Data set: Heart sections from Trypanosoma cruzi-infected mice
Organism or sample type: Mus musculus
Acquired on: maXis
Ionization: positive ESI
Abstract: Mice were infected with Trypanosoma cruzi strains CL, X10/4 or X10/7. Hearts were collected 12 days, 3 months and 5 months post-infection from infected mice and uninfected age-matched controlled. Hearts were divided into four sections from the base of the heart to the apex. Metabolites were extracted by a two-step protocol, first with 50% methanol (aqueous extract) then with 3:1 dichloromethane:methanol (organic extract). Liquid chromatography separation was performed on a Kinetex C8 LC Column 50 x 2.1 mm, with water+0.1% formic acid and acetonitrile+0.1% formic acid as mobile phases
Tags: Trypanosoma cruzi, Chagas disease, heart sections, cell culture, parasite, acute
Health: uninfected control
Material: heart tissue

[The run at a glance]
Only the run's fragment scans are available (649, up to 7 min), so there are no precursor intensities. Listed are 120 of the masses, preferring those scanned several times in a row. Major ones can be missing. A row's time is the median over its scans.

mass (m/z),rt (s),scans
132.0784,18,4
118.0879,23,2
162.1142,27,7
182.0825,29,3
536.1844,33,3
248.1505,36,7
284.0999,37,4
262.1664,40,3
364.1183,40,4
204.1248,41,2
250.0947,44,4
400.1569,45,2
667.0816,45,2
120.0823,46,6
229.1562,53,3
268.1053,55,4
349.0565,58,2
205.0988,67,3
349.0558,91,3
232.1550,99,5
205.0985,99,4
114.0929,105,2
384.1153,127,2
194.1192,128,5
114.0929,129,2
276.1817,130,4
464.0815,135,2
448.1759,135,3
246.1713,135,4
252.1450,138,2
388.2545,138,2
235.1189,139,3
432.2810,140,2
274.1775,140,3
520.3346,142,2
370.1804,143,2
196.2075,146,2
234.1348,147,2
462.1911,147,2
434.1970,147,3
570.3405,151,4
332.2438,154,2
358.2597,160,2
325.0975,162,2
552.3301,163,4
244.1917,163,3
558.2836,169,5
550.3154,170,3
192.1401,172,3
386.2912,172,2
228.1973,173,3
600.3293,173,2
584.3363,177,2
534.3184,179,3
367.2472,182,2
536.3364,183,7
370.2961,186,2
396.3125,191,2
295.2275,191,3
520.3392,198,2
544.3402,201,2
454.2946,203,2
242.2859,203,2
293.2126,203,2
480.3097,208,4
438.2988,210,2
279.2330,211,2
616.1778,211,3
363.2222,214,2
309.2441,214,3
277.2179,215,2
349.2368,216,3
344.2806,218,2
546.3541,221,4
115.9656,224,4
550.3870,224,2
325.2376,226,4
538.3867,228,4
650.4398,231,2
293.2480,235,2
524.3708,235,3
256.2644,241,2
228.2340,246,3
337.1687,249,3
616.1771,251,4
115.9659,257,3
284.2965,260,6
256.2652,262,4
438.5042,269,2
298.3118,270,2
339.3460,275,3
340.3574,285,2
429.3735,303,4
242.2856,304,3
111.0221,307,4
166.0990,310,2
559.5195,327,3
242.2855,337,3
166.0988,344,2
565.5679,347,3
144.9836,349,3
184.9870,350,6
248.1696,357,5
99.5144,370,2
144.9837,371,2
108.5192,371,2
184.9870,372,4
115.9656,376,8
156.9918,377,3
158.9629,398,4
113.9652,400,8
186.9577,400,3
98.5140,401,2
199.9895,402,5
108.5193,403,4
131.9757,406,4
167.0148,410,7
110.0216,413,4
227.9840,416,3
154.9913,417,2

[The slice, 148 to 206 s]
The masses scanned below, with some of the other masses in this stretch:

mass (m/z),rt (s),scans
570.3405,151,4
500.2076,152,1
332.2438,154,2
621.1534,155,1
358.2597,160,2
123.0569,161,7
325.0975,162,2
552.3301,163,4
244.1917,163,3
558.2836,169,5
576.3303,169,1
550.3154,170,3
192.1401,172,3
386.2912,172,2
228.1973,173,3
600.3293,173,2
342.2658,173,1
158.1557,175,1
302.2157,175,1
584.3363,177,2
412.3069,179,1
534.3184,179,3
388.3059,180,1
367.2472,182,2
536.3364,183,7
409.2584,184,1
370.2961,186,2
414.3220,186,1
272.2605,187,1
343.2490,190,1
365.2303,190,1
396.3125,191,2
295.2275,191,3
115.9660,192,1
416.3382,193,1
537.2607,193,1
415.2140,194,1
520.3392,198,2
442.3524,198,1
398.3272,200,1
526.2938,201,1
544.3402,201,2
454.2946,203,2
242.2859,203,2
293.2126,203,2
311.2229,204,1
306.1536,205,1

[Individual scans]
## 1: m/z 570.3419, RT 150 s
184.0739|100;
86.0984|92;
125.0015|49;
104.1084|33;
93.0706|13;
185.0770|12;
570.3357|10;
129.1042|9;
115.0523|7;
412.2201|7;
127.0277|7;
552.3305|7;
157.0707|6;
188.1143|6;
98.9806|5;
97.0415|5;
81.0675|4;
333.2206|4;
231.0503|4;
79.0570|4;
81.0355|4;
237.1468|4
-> Small ions: 104.1084 C5H14NO+, 93.0706 C7H9+. Formula: undetermined. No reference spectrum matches.

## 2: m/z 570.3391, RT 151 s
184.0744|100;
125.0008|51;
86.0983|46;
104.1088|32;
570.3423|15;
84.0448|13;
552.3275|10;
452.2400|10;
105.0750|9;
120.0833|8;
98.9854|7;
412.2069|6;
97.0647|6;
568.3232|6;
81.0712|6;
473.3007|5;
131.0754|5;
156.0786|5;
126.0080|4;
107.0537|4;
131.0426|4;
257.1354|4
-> Small ions: 84.0448 C4H6NO+, 81.0712 C6H9+. Formula: undetermined. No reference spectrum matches.

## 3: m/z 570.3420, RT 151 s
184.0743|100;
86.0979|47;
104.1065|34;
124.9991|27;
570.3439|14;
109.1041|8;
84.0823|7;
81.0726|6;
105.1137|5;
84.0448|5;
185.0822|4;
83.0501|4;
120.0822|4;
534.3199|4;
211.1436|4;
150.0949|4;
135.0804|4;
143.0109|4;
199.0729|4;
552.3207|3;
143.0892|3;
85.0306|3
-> Small ions: 105.1137 C3H13N4+, 104.1065 C5H14NO+, 86.0979 C5H12N+, 84.0823 C5H10N+. Formula: undetermined. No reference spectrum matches.

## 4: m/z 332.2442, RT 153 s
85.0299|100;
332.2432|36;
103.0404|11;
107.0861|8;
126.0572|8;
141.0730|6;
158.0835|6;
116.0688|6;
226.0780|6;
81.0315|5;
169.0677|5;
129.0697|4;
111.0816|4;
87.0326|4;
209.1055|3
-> Tentative composition C17H34NO5+. A better scan would help confirm this.
Assigned peaks: m/z 332.2432 C17H34NO5+ (precursor); m/z 129.0697 C10H9+; m/z 111.0816 C7H11O+; m/z 107.0861 C8H11+; m/z 103.0404 C4H7O3+; m/z 85.0299 C4H5O2+

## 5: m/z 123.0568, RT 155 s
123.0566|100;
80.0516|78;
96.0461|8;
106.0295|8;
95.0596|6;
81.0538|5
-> Mass differences fit HCN to 96.0461, HNCO to 80.0516. Small ions: 96.0461 C5H6NO+. Formula: undetermined. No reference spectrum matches.

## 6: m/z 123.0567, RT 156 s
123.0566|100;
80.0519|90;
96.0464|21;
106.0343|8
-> Composition C6H7N2O+; not identified further. A better scan would help confirm this. Some main peaks are unassigned, so the spectrum may be mixed.

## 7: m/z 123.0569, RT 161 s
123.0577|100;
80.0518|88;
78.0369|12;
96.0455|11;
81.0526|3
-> Mass differences fit HCN to 96.0455, HNCO to 80.0518. Formula: undetermined. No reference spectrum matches.

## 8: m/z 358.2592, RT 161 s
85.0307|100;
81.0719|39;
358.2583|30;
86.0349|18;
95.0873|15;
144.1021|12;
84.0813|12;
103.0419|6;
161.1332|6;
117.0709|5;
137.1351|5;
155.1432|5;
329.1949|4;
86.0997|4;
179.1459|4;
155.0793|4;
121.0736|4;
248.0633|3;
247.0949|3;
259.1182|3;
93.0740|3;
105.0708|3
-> Tentative composition C19H36NO5+. A better scan would help confirm this. Some main peaks are unassigned, so the spectrum may be mixed.

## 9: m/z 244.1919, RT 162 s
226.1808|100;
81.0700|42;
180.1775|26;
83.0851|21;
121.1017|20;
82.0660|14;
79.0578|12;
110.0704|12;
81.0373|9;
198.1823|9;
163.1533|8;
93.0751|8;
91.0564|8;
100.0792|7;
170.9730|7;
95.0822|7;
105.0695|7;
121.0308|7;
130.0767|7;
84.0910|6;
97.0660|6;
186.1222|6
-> [M+H]+ of C13H25NO3; a weak lead is N-Undecanoylglycine, CCCCCCCCCCC(=O)NCC(=O)O or something close to it. Class: Carboxylic acids and derivatives.
Assigned peaks: m/z 226.1808 C13H24NO2+; m/z 121.1017 C9H13+; m/z 105.0695 C8H9+; m/z 97.0660 C6H9O+; m/z 83.0851 C6H11+; m/z 82.0660 C5H8N+; m/z 81.0700 C6H9+
Chance of each structure for C13H25NO3 [M+H]+: N-Undecanoylglycine, CCCCCCCCCCC(=O)NCC(=O)O (47%); something else (53%)

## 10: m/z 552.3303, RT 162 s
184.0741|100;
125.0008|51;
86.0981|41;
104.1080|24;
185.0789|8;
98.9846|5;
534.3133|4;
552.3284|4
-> A weak lead: PC 18:1;O, C26H50NO9P, [M+H]+.
Assigned peaks: m/z 552.3284 C26H51NO9P+ (precursor); m/z 125.0008 C2H6O4P+; m/z 104.1080 C5H14NO+; m/z 98.9846 H4O4P+; m/z 86.0981 C5H12N+

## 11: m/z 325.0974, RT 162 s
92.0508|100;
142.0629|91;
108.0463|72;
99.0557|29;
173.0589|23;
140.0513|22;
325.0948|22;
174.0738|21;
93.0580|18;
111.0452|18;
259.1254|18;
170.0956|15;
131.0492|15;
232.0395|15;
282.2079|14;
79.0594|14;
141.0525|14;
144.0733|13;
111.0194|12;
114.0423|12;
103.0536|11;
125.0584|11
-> Likely formula C13H16N4O4S ([M+H]+, ion C13H17N4O4S+).
Assigned peaks: m/z 325.0948 C13H17N4O4S+ (precursor); m/z 232.0395 C7H10N3O4S+; m/z 173.0589 C11H9O2+; m/z 170.0956 C12H12N+; m/z 131.0492 C9H7O+; m/z 111.0452 C6H7O2+; m/z 111.0194 C4H3N2O2+; m/z 103.0536 C8H7+; m/z 99.0557 C4H7N2O+; m/z 92.0508 C6H6N+
Chance of each structure for C13H16N4O4S [M+H]+: CCOc1ncnc(NS(=O)(=O)c2ccc(N)cc2)c1OC (5%); CCOCn1ccc(NS(=O)(=O)c2ccc(N)cc2)nc1=O (5%); something else (90%)

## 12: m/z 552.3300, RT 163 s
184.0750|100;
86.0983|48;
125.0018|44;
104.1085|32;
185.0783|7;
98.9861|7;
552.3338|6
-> A weak lead: PC 18:1;O, C26H50NO9P, [M+H]+.
Assigned peaks: m/z 552.3338 C26H51NO9P+ (precursor); m/z 104.1085 C5H14NO+

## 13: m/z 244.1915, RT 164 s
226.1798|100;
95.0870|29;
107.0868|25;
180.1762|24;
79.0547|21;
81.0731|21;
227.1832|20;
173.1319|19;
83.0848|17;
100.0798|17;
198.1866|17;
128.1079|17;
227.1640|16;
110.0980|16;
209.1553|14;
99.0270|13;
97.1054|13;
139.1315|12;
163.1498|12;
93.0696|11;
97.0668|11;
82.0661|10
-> Likely formula C13H25NO3 ([M+H]+, ion C13H26NO3+). Class: Fatty Acyls.
Assigned peaks: m/z 227.1640 C13H23O3+; m/z 226.1798 C13H24NO2+; m/z 209.1553 C13H21O2+; m/z 198.1866 C12H24NO+; m/z 180.1762 C12H22N+; m/z 173.1319 C13H17+; m/z 163.1498 C12H19+; m/z 128.1079 C7H14NO+; m/z 110.0980 C7H12N+; m/z 107.0868 C8H11+; m/z 95.0870 C7H11+; m/z 93.0696 C7H9+; m/z 83.0848 C6H11+; m/z 82.0661 C5H8N+; m/z 79.0547 C6H7+
Chance of each structure for C13H25NO3 [M+H]+: 13-amino-13-oxotridecanoic acid, NC(=O)CCCCCCCCCCCC(=O)O (in silico) (19%); something else (81%)

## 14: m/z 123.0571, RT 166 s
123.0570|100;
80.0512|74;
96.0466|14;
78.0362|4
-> Mass differences fit HCN to 96.0466, HNCO to 80.0512. Small ions: 80.0512 C5H6N+. Formula: undetermined. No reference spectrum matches.

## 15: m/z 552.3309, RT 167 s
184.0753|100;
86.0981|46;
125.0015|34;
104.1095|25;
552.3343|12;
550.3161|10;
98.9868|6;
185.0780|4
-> A weak lead: PC 18:1;O, C26H50NO9P, [M+H]+.
Assigned peaks: m/z 552.3343 C26H51NO9P+ (precursor); m/z 125.0015 C2H6O4P+; m/z 86.0981 C5H12N+

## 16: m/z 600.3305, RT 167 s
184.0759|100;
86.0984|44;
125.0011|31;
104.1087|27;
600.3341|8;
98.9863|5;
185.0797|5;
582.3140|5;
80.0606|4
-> Likely formula C30H50NO9P ([M+H]+, ion C30H51NO9P+). Class: Glycerophospholipids.
Assigned peaks: m/z 600.3341 C30H51NO9P+ (precursor); m/z 582.3140 C30H49NO8P+; m/z 184.0759 C12H10NO+; m/z 125.0011 C2H6O4P+; m/z 104.1087 C5H14NO+

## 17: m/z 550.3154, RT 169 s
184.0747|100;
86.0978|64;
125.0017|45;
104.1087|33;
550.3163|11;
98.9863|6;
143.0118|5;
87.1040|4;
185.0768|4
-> Composition C26H49NO9P+; not identified further. Class: Glycerophospholipids.
Assigned peaks: m/z 550.3163 C26H49NO9P+ (precursor); m/z 104.1087 C5H14NO+; m/z 86.0978 C5H12N+

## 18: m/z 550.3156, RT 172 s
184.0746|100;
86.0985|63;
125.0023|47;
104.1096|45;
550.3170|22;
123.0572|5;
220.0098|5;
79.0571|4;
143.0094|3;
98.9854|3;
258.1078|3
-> Composition C26H49NO9P+; not identified further. Class: Glycerophospholipids.

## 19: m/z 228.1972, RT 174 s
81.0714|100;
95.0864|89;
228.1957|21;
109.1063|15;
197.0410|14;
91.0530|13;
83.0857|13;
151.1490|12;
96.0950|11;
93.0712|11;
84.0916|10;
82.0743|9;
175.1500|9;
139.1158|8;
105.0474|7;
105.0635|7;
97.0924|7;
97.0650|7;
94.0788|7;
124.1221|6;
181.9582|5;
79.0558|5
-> Composition C13H26NO2+; not identified further.
Assigned peaks: m/z 228.1957 C13H26NO2+ (precursor); m/z 175.1500 C13H19+; m/z 151.1490 C11H19+; m/z 97.0650 C6H9O+; m/z 95.0864 C7H11+; m/z 93.0712 C7H9+; m/z 91.0530 C7H7+; m/z 83.0857 C6H11+; m/z 81.0714 C6H9+; m/z 79.0558 C6H7+

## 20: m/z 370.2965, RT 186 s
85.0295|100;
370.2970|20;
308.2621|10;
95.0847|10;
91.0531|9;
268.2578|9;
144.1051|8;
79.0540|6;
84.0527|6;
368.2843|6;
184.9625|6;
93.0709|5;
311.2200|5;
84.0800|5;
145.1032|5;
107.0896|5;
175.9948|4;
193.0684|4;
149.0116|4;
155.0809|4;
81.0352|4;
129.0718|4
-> Composition C21H40NO4+; not identified further.
Assigned peaks: m/z 370.2970 C21H40NO4+ (precursor); m/z 311.2200 C18H31O4+; m/z 95.0847 C7H11+; m/z 93.0709 C7H9+; m/z 91.0531 C7H7+; m/z 85.0295 C4H5O2+; m/z 84.0800 C5H10N+; m/z 79.0540 C6H7+

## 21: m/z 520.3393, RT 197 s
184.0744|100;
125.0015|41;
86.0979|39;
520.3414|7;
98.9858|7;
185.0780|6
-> lysophosphatidylcholine; LPC 18:2; C26H50NO7P; [M+H]+. Double-bond position and branching are not determined.
Assigned peaks: m/z 520.3414 C26H51NO7P+ (precursor); m/z 125.0015 C2H6O4P+; m/z 98.9858 H4O4P+; m/z 86.0979 C5H12N+

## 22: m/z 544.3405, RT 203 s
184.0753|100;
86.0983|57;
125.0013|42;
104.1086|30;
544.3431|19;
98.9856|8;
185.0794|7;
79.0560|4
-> Lipid: LPC 20:4 (C28H50NO7P, [M+H]+). Double-bond position and branching are not determined.
Assigned peaks: m/z 544.3431 C28H51NO7P+ (precursor); m/z 125.0013 C2H6O4P+; m/z 104.1086 C5H14NO+; m/z 98.9856 H4O4P+

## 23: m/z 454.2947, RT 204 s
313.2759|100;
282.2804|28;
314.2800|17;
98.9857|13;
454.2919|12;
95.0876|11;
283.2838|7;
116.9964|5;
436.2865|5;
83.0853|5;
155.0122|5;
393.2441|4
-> Lipid: LPE 16:0 (C21H44NO7P, [M+H]+). Branching and the place of the chain on the backbone are not determined.
Assigned peaks: m/z 454.2919 C21H45NO7P+ (precursor); m/z 436.2865 C21H43NO6P+; m/z 393.2441 C19H38O6P+; m/z 313.2759 C19H37O3+; m/z 282.2804 C18H36NO+; m/z 98.9857 H4O4P+; m/z 83.0853 C6H11+

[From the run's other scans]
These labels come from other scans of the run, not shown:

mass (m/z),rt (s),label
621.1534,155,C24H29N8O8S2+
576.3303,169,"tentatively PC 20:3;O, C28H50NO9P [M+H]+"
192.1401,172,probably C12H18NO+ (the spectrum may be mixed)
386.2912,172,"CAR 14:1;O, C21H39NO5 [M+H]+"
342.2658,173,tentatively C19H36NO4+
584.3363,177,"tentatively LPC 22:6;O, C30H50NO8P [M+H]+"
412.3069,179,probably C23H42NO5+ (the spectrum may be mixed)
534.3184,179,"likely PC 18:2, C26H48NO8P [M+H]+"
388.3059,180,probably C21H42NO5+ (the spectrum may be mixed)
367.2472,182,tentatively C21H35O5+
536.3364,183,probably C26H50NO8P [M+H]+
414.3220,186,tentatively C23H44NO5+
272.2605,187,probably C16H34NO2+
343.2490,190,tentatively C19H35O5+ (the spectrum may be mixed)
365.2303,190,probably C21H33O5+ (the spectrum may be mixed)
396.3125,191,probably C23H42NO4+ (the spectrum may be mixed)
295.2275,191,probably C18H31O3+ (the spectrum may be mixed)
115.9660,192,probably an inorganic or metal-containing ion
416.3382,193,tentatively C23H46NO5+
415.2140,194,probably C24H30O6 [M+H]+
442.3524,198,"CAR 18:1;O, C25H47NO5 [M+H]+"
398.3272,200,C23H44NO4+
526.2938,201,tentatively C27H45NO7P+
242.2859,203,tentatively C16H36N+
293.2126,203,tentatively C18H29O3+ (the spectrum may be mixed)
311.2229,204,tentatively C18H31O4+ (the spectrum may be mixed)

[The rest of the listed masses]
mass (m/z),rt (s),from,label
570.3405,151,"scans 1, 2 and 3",unlabelled
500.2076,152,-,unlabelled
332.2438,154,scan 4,tentatively C17H34NO5+
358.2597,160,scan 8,tentatively C19H36NO5+ (the spectrum may be mixed)
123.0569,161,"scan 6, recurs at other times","probably C6H7N2O+ (the spectrum may be mixed) (perhaps background, or a peak's tail)"
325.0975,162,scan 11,probably C13H16N4O4S [M+H]+
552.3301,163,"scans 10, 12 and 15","tentatively PC 18:1;O, C26H50NO9P [M+H]+"
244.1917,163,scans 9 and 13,"tentatively N-Undecanoylglycine or an isomer, C13H25NO3 [M+H]+"
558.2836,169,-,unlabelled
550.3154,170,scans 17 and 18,C26H49NO9P+
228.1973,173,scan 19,C13H26NO2+
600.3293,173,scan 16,probably C30H50NO9P [M+H]+
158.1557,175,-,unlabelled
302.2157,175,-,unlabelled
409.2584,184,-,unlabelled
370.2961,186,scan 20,C21H40NO4+
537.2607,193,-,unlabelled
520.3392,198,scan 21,"LPC 18:2, C26H50NO7P [M+H]+"
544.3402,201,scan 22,"LPC 20:4, C28H50NO7P [M+H]+"
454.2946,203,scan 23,"LPE 16:0, C21H44NO7P [M+H]+"
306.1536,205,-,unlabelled